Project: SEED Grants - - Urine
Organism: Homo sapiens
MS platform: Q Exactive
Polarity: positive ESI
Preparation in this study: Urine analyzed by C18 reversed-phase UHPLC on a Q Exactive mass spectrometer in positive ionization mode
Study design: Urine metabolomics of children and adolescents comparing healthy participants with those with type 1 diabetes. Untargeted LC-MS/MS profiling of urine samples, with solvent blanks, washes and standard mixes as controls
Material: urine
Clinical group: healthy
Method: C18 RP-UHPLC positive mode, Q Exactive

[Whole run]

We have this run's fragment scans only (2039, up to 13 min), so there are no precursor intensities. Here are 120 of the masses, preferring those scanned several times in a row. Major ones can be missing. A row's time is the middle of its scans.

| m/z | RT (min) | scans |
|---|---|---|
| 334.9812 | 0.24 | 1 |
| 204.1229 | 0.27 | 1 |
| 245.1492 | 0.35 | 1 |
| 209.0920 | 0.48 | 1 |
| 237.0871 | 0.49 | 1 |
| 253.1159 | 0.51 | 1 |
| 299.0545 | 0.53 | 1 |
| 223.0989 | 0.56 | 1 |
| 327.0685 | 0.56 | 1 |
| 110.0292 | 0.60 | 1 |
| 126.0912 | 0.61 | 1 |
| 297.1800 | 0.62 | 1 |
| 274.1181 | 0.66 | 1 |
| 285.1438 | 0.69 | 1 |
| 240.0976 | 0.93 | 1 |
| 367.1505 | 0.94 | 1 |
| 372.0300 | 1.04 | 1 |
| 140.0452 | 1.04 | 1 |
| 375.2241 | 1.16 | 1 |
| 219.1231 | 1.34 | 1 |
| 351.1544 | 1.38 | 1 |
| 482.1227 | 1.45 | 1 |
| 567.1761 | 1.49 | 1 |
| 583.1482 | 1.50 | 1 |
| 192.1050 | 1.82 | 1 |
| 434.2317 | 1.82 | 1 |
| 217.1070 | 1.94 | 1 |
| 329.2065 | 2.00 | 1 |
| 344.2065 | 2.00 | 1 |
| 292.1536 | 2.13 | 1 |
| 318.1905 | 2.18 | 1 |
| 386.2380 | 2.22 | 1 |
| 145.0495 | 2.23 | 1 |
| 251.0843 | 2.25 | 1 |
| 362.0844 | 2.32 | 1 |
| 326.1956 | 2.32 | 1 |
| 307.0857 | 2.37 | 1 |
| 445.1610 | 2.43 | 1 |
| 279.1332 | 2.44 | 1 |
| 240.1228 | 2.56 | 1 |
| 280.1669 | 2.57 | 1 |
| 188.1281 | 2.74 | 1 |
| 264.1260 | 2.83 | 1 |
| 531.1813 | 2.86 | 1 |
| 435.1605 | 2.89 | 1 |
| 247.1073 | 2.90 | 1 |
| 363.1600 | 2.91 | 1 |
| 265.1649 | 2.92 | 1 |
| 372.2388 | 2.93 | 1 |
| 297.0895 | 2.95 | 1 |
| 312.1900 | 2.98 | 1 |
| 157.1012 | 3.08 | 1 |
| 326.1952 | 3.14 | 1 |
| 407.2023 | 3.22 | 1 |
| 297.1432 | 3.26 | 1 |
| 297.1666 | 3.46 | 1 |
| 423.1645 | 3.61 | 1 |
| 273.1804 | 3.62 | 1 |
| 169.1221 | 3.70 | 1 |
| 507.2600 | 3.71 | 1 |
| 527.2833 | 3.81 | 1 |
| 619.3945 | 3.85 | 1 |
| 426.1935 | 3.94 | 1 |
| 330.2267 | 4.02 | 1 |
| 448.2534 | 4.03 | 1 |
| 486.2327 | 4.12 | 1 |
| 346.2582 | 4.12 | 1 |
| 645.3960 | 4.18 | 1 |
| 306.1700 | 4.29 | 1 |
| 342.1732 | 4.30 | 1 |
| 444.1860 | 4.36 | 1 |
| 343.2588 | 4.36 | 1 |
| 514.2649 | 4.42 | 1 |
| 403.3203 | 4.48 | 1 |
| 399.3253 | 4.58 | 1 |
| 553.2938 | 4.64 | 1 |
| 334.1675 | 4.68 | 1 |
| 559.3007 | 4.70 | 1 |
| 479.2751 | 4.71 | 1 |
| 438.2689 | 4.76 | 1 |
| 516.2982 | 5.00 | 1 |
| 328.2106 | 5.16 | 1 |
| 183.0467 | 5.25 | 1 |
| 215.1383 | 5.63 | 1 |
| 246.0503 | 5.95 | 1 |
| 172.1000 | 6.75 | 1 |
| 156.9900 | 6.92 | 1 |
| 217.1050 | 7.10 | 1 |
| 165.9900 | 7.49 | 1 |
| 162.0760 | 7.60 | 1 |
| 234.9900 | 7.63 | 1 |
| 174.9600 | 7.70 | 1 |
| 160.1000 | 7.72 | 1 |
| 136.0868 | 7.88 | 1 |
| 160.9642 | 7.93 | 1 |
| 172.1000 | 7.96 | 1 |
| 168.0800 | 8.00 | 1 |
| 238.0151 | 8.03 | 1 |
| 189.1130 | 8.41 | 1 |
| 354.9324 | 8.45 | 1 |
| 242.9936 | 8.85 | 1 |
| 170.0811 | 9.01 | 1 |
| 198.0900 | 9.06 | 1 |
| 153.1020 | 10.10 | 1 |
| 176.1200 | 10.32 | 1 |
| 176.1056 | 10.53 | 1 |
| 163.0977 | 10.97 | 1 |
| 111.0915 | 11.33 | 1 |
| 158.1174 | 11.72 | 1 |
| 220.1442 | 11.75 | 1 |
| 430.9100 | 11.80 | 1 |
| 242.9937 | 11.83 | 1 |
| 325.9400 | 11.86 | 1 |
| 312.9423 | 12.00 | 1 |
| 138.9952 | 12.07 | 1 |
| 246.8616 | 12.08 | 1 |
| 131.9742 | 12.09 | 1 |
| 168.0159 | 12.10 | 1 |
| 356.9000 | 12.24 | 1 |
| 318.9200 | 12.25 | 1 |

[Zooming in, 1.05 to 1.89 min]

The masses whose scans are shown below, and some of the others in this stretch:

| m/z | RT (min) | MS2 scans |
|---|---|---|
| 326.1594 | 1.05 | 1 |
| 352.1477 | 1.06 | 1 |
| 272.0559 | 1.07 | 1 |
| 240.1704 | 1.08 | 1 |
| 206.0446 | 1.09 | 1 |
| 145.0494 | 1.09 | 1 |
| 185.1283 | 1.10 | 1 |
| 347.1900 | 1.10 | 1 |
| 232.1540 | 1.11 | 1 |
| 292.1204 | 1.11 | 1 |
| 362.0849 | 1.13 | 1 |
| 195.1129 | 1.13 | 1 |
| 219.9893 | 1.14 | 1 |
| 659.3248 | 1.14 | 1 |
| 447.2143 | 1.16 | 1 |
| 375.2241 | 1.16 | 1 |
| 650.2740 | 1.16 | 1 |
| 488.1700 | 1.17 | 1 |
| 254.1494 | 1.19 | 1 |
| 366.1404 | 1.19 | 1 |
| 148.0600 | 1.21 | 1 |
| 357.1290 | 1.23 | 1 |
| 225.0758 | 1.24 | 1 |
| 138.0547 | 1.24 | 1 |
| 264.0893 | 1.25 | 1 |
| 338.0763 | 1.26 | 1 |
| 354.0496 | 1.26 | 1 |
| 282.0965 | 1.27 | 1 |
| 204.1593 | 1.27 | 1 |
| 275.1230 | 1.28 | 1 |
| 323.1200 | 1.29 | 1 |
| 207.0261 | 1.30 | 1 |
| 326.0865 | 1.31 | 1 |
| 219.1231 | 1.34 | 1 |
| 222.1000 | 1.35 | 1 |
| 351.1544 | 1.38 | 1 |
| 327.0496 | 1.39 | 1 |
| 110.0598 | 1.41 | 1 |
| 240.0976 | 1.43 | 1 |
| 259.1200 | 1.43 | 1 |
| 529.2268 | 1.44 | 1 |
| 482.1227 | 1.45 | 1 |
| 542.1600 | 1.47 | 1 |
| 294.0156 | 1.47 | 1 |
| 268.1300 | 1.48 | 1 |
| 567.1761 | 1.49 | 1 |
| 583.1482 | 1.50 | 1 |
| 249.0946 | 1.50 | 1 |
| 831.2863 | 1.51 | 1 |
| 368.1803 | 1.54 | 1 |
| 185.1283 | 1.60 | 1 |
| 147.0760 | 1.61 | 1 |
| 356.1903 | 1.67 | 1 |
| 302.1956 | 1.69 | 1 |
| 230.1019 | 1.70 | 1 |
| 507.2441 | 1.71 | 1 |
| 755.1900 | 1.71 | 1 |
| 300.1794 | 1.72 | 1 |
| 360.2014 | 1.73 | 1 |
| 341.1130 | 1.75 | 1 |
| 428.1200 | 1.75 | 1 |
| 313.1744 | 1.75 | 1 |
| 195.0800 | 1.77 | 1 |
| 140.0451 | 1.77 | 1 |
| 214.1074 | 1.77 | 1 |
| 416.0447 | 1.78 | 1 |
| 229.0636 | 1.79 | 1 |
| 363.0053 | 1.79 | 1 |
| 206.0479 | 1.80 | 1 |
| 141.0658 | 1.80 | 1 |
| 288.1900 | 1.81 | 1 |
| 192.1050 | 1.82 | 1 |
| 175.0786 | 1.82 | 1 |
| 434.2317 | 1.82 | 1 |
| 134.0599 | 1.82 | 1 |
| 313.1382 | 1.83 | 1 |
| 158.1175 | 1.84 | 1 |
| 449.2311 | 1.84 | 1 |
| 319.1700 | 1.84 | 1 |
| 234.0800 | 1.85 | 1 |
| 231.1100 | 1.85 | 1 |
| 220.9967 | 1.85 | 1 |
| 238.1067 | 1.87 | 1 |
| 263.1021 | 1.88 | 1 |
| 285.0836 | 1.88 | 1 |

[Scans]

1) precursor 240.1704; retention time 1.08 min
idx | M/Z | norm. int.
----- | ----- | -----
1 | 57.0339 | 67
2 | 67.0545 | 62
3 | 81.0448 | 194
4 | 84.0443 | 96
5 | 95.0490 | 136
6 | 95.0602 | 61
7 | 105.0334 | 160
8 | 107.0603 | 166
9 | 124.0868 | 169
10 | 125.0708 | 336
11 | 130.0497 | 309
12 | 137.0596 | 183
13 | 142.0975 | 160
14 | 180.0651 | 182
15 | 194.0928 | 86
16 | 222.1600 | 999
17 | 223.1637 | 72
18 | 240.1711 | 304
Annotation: [M+H]+ of C12H21N3O2; best candidate, uncertain: CCCCCC(=O)NC(CO)Cc1cnc[nH]1.
Assigned peaks: m/z 57.0339 C3H5O+; m/z 67.0545 C5H7+; m/z 81.0448 C4H5N2+; m/z 84.0443 C4H6NO+; m/z 95.0490 C6H7O+; m/z 95.0602 C5H7N2+; m/z 105.0334 C7H5O+; m/z 107.0603 C6H7N2+; m/z 124.0868 C6H10N3+; m/z 125.0708 C6H9N2O+; m/z 137.0596 C8H9O2+; m/z 142.0975 C6H12N3O+ (C6H10O lost); m/z 222.1600 C12H20N3O+ (H2O lost); m/z 240.1711 C12H22N3O2+ precursor
Structure candidates for C12H21N3O2 [M+H]+, most likely first: CCCCCC(=O)NC(CO)Cc1cnc[nH]1 (0.57); CC(C)CCC(=O)NC(C=O)CC1=CNCN1 (0.05); none of these (0.38)

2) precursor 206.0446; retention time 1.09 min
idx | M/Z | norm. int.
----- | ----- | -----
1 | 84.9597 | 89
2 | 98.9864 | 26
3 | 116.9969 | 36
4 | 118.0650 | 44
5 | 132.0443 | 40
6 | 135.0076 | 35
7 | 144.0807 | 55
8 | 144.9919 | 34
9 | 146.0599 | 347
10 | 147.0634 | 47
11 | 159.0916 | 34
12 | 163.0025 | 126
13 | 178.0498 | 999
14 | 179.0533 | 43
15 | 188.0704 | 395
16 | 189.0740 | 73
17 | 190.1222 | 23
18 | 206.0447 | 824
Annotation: Likely formula C10H7NO4 ([M+H]+, ion C10H8NO4+).
Assigned peaks: m/z 118.0650 C8H8N+ (C2O4 lost); m/z 178.0498 C9H8NO3+ (CO lost); m/z 206.0447 C10H8NO4+ precursor
Structure candidates for C10H7NO4 [M+H]+, most likely first: xanthurenic acid, O=C(O)c1cc(O)c2cccc(O)c2n1 (0.22); 6-hydroxykynurenic acid, O=C(O)c1cc(=O)c2cc(O)ccc2[nH]1 (0.04); none of these (0.74)

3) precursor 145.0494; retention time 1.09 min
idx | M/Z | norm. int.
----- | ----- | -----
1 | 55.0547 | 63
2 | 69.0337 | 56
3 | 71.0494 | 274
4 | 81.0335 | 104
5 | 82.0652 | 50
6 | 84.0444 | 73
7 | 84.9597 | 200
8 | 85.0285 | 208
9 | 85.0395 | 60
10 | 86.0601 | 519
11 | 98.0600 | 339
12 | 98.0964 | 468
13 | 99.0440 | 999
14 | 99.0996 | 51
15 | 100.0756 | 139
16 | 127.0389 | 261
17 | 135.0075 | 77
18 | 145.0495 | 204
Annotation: The ion is C6H9O4+.
Assigned peaks: m/z 55.0547 C4H7+ (C2H2O4 lost); m/z 69.0337 C4H5O+ (C2H4O3 lost); m/z 71.0494 C4H7O+ (C2H2O3 lost); m/z 81.0335 C5H5O+ (CH2O2 + H2O lost); m/z 85.0285 C4H5O2+ (C2H4O2 lost); m/z 99.0440 C5H7O2+ (CH2O2 lost); m/z 127.0389 C6H7O3+ (H2O lost); m/z 145.0495 C6H9O4+ precursor

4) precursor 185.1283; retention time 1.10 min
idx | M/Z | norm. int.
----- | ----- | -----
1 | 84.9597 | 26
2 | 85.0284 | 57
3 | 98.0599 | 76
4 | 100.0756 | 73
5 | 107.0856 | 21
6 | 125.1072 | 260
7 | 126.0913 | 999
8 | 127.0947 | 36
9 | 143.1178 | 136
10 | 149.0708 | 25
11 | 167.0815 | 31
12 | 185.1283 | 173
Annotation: The ion is C9H17N2O2+.
Assigned peaks: m/z 85.0284 C4H5O2+; m/z 98.0599 C5H8NO+ (C4H9NO lost); m/z 100.0756 C5H10NO+ (C4H7NO lost); m/z 125.1072 C7H13N2+ (C2H4O2 lost); m/z 126.0913 C7H12NO+ (C2H5NO lost); m/z 143.1178 C7H15N2O+ (C2H2O lost); m/z 185.1283 C9H17N2O2+ precursor

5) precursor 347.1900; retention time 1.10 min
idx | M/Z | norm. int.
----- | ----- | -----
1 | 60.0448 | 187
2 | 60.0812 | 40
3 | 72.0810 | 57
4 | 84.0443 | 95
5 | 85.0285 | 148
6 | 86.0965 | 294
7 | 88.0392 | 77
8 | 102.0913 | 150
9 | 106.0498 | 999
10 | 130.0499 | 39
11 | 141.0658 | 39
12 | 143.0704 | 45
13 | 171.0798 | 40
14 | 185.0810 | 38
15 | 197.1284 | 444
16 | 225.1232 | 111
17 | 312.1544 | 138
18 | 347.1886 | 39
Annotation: Likely formula C14H23N3O6 ([M+NH4]+, ion C14H27N4O6+).
Assigned peaks: m/z 60.0448 C2H6NO+; m/z 60.0812 C3H10N+; m/z 72.0810 C4H10N+; m/z 84.0443 C4H6NO+; m/z 85.0285 C4H5O2+; m/z 86.0965 C5H12N+; m/z 88.0392 C3H6NO2+; m/z 102.0913 C5H12NO+; m/z 106.0498 C3H8NO3+; m/z 143.0704 C7H11O3+; m/z 197.1284 C10H17N2O2+; m/z 225.1232 C11H17N2O3+; m/z 312.1544 C14H22N3O5+ (H2O + NH3 lost); m/z 347.1886 C14H27N4O6+ precursor
Structure candidates, most likely first: Gln-Ile-Ser, CCC(C)C(NC(=O)C(N)CCC(N)=O)C(=O)NC(CO)C(=O)O as [M+H]+ (0.05); Gln-Leu-Ser, CC(C)CC(NC(=O)C(N)CCC(N)=O)C(=O)NC(CO)C(=O)O as [M+H]+ (0.05); CC(C)CC(NC(=O)C1CCC(=O)N1)C(=O)NC(CO)C(=O)O as [M+NH4]+ (in silico) (0.04); none of these (0.86)

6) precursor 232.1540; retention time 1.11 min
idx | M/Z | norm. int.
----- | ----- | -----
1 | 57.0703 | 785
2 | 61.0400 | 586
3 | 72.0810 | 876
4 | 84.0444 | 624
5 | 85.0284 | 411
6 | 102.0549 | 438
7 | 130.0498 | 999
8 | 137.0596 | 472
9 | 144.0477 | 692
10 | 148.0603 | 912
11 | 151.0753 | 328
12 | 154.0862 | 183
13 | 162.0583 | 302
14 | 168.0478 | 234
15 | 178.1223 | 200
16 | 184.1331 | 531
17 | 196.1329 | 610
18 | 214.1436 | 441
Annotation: The ion is C11H22NO4+.
Assigned peaks: m/z 57.0703 C4H9+; m/z 72.0810 C4H10N+; m/z 84.0444 C4H6NO+; m/z 85.0284 C4H5O2+; m/z 102.0549 C4H8NO2+; m/z 130.0498 C5H8NO3+; m/z 137.0596 C8H9O2+; m/z 148.0603 C5H10NO4+ (C6H12 lost); m/z 151.0753 C9H11O2+; m/z 154.0862 C8H12NO2+; m/z 178.1223 C11H16NO+ (3 H2O lost); m/z 184.1331 C10H18NO2+ (CH4O2 lost); m/z 196.1329 C11H18NO2+ (2 H2O lost); m/z 214.1436 C11H20NO3+ (H2O lost)

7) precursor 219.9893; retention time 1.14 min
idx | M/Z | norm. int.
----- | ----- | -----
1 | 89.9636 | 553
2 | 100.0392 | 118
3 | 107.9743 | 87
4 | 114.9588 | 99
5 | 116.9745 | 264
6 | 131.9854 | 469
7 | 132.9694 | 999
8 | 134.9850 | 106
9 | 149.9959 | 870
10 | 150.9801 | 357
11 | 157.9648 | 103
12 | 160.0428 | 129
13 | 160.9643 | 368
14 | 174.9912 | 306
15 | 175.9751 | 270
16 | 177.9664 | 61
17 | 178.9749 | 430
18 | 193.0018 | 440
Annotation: Reads as iron adduct ion (FeC3H8N4O4+).

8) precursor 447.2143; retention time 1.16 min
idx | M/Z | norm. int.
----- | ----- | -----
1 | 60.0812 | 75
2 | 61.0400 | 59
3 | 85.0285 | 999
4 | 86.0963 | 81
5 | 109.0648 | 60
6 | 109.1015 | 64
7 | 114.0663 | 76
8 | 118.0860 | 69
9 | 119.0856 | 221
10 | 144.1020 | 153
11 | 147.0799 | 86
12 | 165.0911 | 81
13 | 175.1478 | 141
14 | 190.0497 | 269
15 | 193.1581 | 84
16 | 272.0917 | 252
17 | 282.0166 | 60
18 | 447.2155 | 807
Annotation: By mass alone: 144.1020 C7H14NO2+, 119.0856 C9H11+, 118.0860 C5H12NO2+, 109.1015 C8H13+, 109.0648 C7H9O+, 86.0963 C5H12N+, 85.0285 C4H5O2+, 60.0812 C3H10N+. Often a marker: 85.0285 (the acylcarnitine marker); isomers are possible. Formula: undetermined. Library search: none.

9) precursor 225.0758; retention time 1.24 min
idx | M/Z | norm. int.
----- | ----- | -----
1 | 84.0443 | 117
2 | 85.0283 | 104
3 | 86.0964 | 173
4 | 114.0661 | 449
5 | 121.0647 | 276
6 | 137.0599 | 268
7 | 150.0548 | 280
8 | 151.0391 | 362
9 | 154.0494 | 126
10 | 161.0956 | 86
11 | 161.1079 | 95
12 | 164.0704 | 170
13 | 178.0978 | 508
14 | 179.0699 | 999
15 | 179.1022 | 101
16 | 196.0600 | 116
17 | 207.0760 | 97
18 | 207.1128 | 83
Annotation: Mass differences fit CH2O2 to 179.0699. By mass alone: 121.0647 C8H9O+, 114.0661 C4H8N3O+, 85.0283 C4H5O2+, 84.0443 C4H6NO+. Formula: undetermined. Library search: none.

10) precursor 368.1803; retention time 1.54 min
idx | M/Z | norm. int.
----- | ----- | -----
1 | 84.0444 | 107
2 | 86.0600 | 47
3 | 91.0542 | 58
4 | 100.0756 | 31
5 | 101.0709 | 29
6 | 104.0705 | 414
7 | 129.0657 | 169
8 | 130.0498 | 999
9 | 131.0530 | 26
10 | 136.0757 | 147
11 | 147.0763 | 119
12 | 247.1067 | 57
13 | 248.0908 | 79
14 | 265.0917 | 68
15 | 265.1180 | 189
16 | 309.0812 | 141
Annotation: By mass alone: 147.0763 C5H11N2O3+, 136.0757 C8H10NO+, 130.0498 C5H8NO3+, 129.0657 C5H9N2O2+, 104.0705 C4H10NO2+, 91.0542 C7H7+, 84.0444 C4H6NO+. Tentative formulas, best first: C17H26N3O6+ 0.10. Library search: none.

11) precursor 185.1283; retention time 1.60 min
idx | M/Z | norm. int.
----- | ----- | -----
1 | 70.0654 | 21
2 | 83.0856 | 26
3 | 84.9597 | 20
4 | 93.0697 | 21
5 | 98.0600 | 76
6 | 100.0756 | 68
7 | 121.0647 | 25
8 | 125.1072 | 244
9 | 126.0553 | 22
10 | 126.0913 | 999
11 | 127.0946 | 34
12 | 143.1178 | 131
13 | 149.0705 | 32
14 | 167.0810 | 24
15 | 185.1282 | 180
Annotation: The ion is C9H17N2O2+.
Assigned peaks: m/z 98.0600 C5H8NO+ (C4H9NO lost); m/z 100.0756 C5H10NO+ (C4H7NO lost); m/z 125.1072 C7H13N2+ (C2H4O2 lost); m/z 126.0913 C7H12NO+ (C2H5NO lost); m/z 143.1178 C7H15N2O+ (C2H2O lost); m/z 185.1282 C9H17N2O2+ precursor

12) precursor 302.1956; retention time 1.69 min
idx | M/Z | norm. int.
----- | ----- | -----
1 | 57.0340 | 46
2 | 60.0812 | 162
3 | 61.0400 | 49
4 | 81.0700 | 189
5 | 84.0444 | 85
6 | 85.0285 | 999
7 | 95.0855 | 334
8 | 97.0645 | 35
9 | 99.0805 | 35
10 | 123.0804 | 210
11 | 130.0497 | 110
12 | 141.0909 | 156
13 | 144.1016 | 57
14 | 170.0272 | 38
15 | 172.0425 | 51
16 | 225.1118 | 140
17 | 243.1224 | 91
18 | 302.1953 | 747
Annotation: acylcarnitine; CAR 8:1;O; C15H27NO5; [M+H]+. The places of the oxygens and of any double bond are not determined.
Assigned peaks: m/z 57.0340 C3H5O+; m/z 60.0812 C3H10N+; m/z 81.0700 C6H9+; m/z 84.0444 C4H6NO+; m/z 85.0285 C4H5O2+; m/z 95.0855 C7H11+; m/z 123.0804 C8H11O+; m/z 130.0497 C5H8NO3+; m/z 141.0909 C8H13O2+; m/z 144.1016 C7H14NO2+; m/z 225.1118 C12H17O4+; m/z 243.1224 C12H19O5+ (C3H9N lost); m/z 302.1953 C15H28NO5+ precursor

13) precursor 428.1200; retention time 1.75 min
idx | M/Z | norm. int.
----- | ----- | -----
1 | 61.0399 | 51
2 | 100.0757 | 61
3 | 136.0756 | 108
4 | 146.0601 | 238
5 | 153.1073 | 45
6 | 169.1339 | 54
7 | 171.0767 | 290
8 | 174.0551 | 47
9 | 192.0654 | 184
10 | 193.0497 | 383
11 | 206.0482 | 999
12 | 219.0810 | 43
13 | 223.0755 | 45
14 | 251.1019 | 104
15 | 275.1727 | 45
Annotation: By mass alone: 169.1339 C9H17N2O+, 136.0756 C8H10NO+, 100.0757 C5H10NO+. Tentative formulas, best first: C19H18N5O7+ 0.21; C17H23N3O8P+ 0.18. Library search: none.

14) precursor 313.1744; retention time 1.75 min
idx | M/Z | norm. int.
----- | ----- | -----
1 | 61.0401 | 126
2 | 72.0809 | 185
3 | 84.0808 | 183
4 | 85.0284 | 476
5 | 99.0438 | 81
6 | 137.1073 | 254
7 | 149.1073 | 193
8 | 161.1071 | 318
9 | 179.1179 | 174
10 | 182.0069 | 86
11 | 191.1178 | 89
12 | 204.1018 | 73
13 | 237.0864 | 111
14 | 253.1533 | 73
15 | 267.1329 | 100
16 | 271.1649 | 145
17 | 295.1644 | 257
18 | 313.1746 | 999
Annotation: Ion formula probably C15H25N2O5+.
Assigned peaks: m/z 72.0809 C4H10N+; m/z 84.0808 C5H10N+; m/z 85.0284 C4H5O2+; m/z 99.0438 C5H7O2+; m/z 137.1073 C8H13N2+; m/z 149.1073 C9H13N2+; m/z 161.1071 C10H13N2+; m/z 179.1179 C10H15N2O+; m/z 191.1178 C11H15N2O+; m/z 204.1018 C12H14NO2+; m/z 253.1533 C13H21N2O3+ (C2H4O2 lost); m/z 267.1329 C13H19N2O4+ (C2H6O lost); m/z 271.1649 C13H23N2O4+ (C2H2O lost); m/z 295.1644 C15H23N2O4+ (H2O lost); m/z 313.1746 C15H25N2O5+ precursor
Structure candidates for C15H24N2O5 [M+H]+, most likely first: CC(=O)Nc1cc(C)c(C)cc1NCC(O)C(O)C(O)CO (in silico) (0.13); none of these (0.87)

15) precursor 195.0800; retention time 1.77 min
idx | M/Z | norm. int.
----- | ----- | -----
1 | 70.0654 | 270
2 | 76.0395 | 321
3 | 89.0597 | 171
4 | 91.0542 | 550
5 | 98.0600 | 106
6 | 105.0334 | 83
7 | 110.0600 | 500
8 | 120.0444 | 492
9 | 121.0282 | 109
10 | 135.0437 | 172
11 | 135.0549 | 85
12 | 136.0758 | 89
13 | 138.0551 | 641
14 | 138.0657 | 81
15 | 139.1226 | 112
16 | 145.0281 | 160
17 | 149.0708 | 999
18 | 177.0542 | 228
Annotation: By mass alone: 89.0597 C4H9O2+, 76.0395 C2H6NO2+, 70.0654 C4H8N+. Often a marker: 89.0597 (polyethylene glycol unit), 70.0654 (proline immonium); isomers are possible. Formula: undetermined. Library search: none.

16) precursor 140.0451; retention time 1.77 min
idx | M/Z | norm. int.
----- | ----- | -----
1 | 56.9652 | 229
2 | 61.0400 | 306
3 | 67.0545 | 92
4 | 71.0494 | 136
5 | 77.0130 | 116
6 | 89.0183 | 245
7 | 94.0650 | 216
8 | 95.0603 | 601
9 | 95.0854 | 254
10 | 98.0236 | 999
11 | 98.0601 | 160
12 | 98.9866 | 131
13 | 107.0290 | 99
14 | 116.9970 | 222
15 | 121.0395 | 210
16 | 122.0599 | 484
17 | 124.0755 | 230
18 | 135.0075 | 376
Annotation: The ion is C5H6N3O2+. Another ion of the same compound would help confirm this. Much of the strong signal is not assigned to this ion.

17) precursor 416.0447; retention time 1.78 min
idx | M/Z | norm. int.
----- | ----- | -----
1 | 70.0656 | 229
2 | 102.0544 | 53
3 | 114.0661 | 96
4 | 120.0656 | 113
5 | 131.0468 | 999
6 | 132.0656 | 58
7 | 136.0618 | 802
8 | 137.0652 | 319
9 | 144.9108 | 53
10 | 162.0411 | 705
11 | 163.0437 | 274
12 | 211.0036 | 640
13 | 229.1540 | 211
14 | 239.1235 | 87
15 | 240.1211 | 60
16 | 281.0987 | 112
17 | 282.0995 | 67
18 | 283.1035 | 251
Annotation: By mass alone: 132.0656 C5H10NO3+, 120.0656 C4H10NO3+, 114.0661 C4H8N3O+, 102.0544 C4H8NO2+, 70.0656 C4H8N+. Often a marker: 70.0656 (proline immonium); isomers are possible. Formula: undetermined. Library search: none.

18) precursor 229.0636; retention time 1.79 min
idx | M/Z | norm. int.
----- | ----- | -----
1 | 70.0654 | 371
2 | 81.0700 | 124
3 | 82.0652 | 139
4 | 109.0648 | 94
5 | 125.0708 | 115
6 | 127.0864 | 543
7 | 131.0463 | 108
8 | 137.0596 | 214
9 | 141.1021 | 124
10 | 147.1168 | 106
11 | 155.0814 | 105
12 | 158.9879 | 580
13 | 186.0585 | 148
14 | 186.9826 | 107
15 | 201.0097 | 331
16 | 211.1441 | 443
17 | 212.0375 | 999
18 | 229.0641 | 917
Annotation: Ion formula probably C9H13N2O3S+. The call may need more than this one scan.
Assigned peaks: m/z 70.0654 C4H8N+; m/z 81.0700 C6H9+; m/z 82.0652 C5H8N+; m/z 109.0648 C7H9O+; m/z 125.0708 C6H9N2O+; m/z 127.0864 C6H11N2O+; m/z 137.0596 C8H9O2+ (CH4N2OS lost); m/z 141.1021 C7H13N2O+ (C2O2S lost); m/z 155.0814 C7H11N2O2+ (C2H2OS lost); m/z 186.0585 C8H12NO2S+ (HNCO lost); m/z 212.0375 C9H10NO3S+ (NH3 lost); m/z 229.0641 C9H13N2O3S+ precursor

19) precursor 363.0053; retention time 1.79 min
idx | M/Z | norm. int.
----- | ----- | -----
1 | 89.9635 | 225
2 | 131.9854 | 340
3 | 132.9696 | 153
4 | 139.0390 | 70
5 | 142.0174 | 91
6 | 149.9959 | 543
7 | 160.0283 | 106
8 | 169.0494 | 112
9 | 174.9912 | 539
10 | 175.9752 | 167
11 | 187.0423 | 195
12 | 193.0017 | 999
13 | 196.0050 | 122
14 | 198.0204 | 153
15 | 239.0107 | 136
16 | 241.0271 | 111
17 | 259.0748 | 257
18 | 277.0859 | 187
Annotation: By mass alone: 139.0390 C7H7O3+. Formula: undetermined. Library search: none.

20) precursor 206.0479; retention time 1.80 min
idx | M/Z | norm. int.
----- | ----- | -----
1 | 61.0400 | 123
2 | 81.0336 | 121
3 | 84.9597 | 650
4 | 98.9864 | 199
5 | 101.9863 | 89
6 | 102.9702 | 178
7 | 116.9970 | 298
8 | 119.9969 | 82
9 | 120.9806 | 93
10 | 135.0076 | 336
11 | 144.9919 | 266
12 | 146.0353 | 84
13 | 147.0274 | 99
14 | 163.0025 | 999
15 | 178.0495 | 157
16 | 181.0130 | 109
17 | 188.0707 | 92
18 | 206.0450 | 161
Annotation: Ion formula probably C7H12NO4S+. Another ion of the same compound would help confirm this. Much of the strong signal is not assigned to this ion.

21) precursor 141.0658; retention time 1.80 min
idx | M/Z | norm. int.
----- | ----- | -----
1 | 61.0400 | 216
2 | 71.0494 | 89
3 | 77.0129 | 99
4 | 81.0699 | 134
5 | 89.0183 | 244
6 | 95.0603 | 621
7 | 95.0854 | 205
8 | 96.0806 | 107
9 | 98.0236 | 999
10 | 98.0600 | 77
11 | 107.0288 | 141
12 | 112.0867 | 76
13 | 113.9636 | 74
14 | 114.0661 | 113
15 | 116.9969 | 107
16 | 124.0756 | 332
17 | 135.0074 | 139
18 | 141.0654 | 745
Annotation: Likely formula C6H8N2O2 ([M+H]+, ion C6H9N2O2+).
Assigned peaks: m/z 71.0494 C4H7O+ (C2H2N2O lost); m/z 77.0129 C4HN2+; m/z 95.0603 C5H7N2+ (CH2O2 lost); m/z 98.0236 C4H4NO2+ (C2H5N lost); m/z 98.0600 C5H8NO+ (HNCO lost); m/z 141.0654 C6H9N2O2+ precursor

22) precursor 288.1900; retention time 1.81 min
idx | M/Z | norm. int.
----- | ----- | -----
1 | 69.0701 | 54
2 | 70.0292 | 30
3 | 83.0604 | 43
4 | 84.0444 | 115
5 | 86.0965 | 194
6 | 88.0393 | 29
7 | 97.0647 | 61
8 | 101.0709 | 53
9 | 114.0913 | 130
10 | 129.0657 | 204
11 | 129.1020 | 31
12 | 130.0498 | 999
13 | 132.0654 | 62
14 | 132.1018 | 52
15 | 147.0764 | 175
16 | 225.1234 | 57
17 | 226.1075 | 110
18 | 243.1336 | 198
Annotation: Probably FA 8:1 amide of glutamine, C13H22N2O4, as [M+NH4]+.
Assigned peaks: m/z 69.0701 C5H9+; m/z 83.0604 C4H7N2+; m/z 84.0444 C4H6NO+; m/z 86.0965 C5H12N+; m/z 97.0647 C6H9O+; m/z 101.0709 C4H9N2O+; m/z 114.0913 C6H12NO+; m/z 129.0657 C5H9N2O2+; m/z 130.0498 C5H8NO3+; m/z 132.0654 C5H10NO3+; m/z 132.1018 C6H14NO2+; m/z 147.0764 C5H11N2O3+; m/z 225.1234 C11H17N2O3+; m/z 243.1336 C11H19N2O4+ (C2H7N lost)

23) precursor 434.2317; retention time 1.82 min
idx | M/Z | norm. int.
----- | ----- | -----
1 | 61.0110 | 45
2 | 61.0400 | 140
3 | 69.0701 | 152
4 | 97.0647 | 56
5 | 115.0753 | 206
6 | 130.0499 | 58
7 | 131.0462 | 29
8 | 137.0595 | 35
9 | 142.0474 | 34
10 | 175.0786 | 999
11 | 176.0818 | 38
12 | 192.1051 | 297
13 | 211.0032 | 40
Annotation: By mass alone: 130.0499 C5H8NO3+, 115.0753 C6H11O2+, 97.0647 C6H9O+, 69.0701 C5H9+. Tentative formulas, best first: C19H36N3O6S+ 0.34. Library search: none.

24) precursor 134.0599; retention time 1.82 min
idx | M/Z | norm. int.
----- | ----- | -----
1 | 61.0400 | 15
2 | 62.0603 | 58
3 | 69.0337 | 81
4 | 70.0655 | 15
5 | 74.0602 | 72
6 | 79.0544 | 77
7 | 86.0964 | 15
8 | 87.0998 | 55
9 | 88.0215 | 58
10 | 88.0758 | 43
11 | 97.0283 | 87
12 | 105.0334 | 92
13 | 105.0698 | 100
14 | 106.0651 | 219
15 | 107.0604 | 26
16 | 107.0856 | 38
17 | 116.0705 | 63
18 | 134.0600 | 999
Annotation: Likely formula C8H7NO ([M+H]+, ion C8H8NO+).

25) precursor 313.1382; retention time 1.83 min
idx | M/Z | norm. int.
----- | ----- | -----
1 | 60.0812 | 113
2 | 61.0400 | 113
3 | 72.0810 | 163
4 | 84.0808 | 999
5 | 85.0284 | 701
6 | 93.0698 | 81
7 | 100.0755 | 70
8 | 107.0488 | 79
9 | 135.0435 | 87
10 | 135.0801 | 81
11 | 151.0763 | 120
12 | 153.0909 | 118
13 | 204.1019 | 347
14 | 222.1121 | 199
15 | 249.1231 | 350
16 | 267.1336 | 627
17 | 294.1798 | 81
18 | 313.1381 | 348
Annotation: Ion formula probably C14H21N2O6+. A better scan would help confirm this.
Assigned peaks: m/z 60.0812 C3H10N+; m/z 72.0810 C4H10N+; m/z 84.0808 C5H10N+; m/z 85.0284 C4H5O2+; m/z 93.0698 C7H9+; m/z 100.0755 C5H10NO+; m/z 107.0488 C7H7O+; m/z 135.0435 C8H7O2+; m/z 135.0801 C9H11O+; m/z 153.0909 C9H13O2+; m/z 204.1019 C12H14NO2+; m/z 222.1121 C12H16NO3+ (C2H5NO3 lost); m/z 249.1231 C13H17N2O3+ (CH2O2 + H2O lost); m/z 267.1336 C13H19N2O4+ (CH2O2 lost); m/z 313.1381 C14H21N2O6+ precursor

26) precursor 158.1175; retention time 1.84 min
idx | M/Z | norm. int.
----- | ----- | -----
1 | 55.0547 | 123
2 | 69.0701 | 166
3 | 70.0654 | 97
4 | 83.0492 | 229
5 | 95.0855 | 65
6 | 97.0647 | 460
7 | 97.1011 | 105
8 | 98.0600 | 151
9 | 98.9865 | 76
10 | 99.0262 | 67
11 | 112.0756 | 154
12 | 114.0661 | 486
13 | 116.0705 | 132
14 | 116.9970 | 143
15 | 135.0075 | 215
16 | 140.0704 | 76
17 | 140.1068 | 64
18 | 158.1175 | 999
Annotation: The ion is C8H16NO2+.
Assigned peaks: m/z 55.0547 C4H7+; m/z 69.0701 C5H9+ (C3H7NO2 lost); m/z 70.0654 C4H8N+ (C4H8O2 lost); m/z 83.0492 C5H7O+ (C3H9NO lost); m/z 95.0855 C7H11+ (CH5NO2 lost); m/z 97.0647 C6H9O+ (C2H7NO lost); m/z 97.1011 C7H13+ (CH3NO2 lost); m/z 98.0600 C5H8NO+ (C3H8O lost); m/z 112.0756 C6H10NO+ (C2H6O lost); m/z 140.1068 C8H14NO+ (H2O lost); m/z 158.1175 C8H16NO2+ precursor

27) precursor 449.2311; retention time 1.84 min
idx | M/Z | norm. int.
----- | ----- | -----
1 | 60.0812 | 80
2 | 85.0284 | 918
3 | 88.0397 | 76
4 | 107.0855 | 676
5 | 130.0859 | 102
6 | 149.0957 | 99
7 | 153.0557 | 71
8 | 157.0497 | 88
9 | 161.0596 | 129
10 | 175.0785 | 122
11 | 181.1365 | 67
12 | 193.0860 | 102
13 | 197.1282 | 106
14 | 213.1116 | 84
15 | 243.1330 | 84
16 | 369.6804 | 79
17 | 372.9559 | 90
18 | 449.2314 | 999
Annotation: By mass alone: 107.0855 C8H11+, 88.0397 C3H6NO2+, 85.0284 C4H5O2+, 60.0812 C3H10N+. Often a marker: 85.0284 (the acylcarnitine marker); isomers are possible. Tentative formulas, best first: C20H37N2O7S+ 0.33. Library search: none.

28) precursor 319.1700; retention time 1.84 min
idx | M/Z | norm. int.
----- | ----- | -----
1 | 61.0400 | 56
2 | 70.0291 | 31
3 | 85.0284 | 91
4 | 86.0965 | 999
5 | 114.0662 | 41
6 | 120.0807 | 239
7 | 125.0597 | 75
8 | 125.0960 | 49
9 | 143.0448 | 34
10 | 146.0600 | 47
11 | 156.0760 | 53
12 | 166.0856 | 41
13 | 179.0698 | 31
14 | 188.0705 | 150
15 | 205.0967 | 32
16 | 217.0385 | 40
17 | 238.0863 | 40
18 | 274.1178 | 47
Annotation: By mass alone: 156.0760 C6H10N3O2+, 125.0597 C7H9O2+, 120.0807 C8H10N+, 86.0965 C5H12N+, 85.0284 C4H5O2+. Often a marker: 120.0807 (phenylalanine immonium), 86.0965 (leucine or isoleucine immonium); isomers are possible. Formula: undetermined. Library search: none.

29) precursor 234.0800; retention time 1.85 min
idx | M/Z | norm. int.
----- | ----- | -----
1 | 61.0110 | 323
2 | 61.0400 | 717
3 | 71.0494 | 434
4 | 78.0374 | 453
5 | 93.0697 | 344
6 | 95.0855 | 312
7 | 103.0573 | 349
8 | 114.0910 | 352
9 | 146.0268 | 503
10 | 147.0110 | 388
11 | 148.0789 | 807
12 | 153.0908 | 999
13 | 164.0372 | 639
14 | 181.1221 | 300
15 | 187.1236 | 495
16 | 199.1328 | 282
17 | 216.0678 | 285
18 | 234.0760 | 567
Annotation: Likely formula C9H15NO4S ([M+H]+, ion C9H16NO4S+).
Assigned peaks: m/z 61.0110 C2H5S+; m/z 71.0494 C4H7O+; m/z 78.0374 C2H8NS+; m/z 93.0697 C7H9+; m/z 95.0855 C7H11+; m/z 103.0573 C5H11S+; m/z 114.0910 C6H12NO+; m/z 146.0268 C5H8NO2S+ (C4H8O2 lost); m/z 147.0110 C5H7O3S+ (C4H9NO lost); m/z 148.0789 C6H14NOS+ (C3H2O3 lost); m/z 153.0908 C9H13O2+ (H3NO2S lost); m/z 164.0372 C5H10NO3S+ (C4H6O lost); m/z 216.0678 C9H14NO3S+ (H2O lost)
Structure candidates for C9H15NO4S [M+H]+, most likely first: CC(C)C(=O)NCCSC(=O)CC(=O)O (0.18); none of these (0.82)

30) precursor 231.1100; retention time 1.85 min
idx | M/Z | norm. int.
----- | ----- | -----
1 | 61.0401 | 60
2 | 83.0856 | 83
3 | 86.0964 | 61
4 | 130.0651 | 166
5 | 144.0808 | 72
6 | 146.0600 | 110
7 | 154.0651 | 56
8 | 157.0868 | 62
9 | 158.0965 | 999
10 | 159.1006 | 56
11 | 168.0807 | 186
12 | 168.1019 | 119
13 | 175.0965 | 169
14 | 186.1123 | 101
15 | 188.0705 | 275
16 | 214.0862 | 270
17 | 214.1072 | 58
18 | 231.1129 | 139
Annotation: By mass alone: 86.0964 C5H12N+, 83.0856 C6H11+. Formula: undetermined. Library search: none.

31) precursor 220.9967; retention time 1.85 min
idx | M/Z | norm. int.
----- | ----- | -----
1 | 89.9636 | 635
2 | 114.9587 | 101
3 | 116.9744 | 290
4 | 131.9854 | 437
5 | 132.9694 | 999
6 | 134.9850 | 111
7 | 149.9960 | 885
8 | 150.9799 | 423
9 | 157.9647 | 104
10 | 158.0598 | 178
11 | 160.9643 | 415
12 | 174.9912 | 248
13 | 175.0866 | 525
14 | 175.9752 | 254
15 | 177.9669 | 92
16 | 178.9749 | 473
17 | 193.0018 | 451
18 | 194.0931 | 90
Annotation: Reads as inorganic or metal-containing ion.

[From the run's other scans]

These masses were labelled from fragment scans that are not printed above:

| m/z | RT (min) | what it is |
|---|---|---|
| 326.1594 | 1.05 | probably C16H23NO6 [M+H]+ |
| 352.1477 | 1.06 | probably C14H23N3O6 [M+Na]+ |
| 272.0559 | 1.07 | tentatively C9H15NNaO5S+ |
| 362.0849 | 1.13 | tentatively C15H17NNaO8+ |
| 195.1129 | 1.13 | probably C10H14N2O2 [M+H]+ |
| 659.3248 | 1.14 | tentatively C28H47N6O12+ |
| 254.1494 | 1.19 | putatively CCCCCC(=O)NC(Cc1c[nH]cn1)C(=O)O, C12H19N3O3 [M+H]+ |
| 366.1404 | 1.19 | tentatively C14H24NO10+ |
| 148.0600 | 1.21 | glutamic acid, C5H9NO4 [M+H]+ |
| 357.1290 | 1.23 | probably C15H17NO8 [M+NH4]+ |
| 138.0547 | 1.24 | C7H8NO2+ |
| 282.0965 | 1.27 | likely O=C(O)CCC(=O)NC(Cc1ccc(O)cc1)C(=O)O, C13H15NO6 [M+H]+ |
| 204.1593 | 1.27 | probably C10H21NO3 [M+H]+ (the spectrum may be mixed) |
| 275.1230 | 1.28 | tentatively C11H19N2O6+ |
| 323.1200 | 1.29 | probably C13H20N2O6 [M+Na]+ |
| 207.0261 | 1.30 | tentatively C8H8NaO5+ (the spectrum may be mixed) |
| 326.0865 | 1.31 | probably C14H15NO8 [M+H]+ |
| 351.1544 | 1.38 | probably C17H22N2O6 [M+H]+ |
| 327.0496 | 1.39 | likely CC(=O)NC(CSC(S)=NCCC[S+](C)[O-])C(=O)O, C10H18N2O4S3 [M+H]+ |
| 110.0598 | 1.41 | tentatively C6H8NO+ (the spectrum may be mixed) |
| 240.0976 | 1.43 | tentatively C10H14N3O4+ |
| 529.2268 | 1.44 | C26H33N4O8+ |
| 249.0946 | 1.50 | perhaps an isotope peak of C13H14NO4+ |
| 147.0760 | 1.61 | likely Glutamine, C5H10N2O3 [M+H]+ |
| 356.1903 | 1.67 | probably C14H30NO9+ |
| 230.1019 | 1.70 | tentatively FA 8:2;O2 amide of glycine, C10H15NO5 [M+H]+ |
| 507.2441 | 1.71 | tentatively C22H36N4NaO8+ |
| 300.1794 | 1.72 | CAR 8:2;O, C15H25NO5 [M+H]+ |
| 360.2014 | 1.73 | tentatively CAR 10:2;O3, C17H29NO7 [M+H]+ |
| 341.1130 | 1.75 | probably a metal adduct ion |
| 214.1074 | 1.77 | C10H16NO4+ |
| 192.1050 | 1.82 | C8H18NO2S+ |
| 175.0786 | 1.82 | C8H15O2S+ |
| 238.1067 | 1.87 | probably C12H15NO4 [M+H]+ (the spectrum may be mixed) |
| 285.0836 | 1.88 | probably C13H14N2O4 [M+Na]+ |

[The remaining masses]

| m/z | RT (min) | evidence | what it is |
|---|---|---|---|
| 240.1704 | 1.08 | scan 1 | tentatively CCCCCC(=O)NC(CO)Cc1cnc[nH]1, C12H21N3O2 [M+H]+ |
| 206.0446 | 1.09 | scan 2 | probably C10H7NO4 [M+H]+ |
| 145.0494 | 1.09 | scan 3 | C6H9O4+ |
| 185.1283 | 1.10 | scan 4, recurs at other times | C9H17N2O2+ (perhaps background, or a peak's tail) |
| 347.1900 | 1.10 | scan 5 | probably C14H23N3O6 [M+NH4]+ |
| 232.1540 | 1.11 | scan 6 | C11H22NO4+ |
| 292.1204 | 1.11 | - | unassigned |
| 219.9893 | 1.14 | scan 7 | probably an iron adduct ion |
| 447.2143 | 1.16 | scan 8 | unassigned |
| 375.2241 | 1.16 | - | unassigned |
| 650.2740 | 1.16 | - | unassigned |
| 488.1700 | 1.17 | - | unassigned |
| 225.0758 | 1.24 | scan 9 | unassigned |
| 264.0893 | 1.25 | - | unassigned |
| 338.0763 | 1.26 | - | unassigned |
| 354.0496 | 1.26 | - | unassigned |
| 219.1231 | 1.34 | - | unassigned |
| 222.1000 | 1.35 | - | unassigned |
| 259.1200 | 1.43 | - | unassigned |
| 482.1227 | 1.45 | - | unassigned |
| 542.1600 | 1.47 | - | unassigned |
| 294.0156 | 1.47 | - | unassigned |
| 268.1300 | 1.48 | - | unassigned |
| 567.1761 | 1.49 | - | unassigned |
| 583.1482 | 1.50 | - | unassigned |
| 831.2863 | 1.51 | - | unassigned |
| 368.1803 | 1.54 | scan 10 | unassigned |
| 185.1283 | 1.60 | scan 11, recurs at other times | C9H17N2O2+ (perhaps background, or a peak's tail) |
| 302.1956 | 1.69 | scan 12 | CAR 8:1;O, C15H27NO5 [M+H]+ |
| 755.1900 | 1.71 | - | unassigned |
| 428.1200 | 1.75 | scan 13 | unassigned |
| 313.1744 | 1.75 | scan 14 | tentatively C15H25N2O5+ |
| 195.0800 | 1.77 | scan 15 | unassigned |
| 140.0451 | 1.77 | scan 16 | probably C5H6N3O2+ (the spectrum may be mixed) |
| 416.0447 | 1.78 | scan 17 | unassigned |
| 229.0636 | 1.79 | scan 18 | tentatively C9H13N2O3S+ |
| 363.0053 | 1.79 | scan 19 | unassigned |
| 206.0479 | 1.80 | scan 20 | tentatively C7H12NO4S+ (the spectrum may be mixed) |
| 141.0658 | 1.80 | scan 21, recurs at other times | probably C6H8N2O2 [M+H]+ (perhaps background, or a peak's tail) |
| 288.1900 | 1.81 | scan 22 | likely FA 8:1 amide of glutamine, C13H22N2O4 [M+NH4]+ |
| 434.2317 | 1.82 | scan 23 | unassigned |
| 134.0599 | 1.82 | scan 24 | probably C8H7NO [M+H]+ |
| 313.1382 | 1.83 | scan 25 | tentatively C14H21N2O6+ |
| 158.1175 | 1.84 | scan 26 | C8H16NO2+ |
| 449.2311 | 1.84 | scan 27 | unassigned |
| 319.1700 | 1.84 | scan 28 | unassigned |
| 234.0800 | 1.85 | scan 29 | probably C9H15NO4S [M+H]+ |
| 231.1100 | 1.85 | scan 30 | unassigned |
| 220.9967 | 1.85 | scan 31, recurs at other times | probably an inorganic or metal-containing ion (perhaps background, or a peak's tail) |
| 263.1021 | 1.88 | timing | probably [M+H]+ of the molecule that gives 285.0836 (C13H14N2O4) |

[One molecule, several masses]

- At 1.88 min, 2 masses probably come from one molecule, C13H14N2O4: 285.0836 [M+Na]+ and 263.1021 [M+H]+.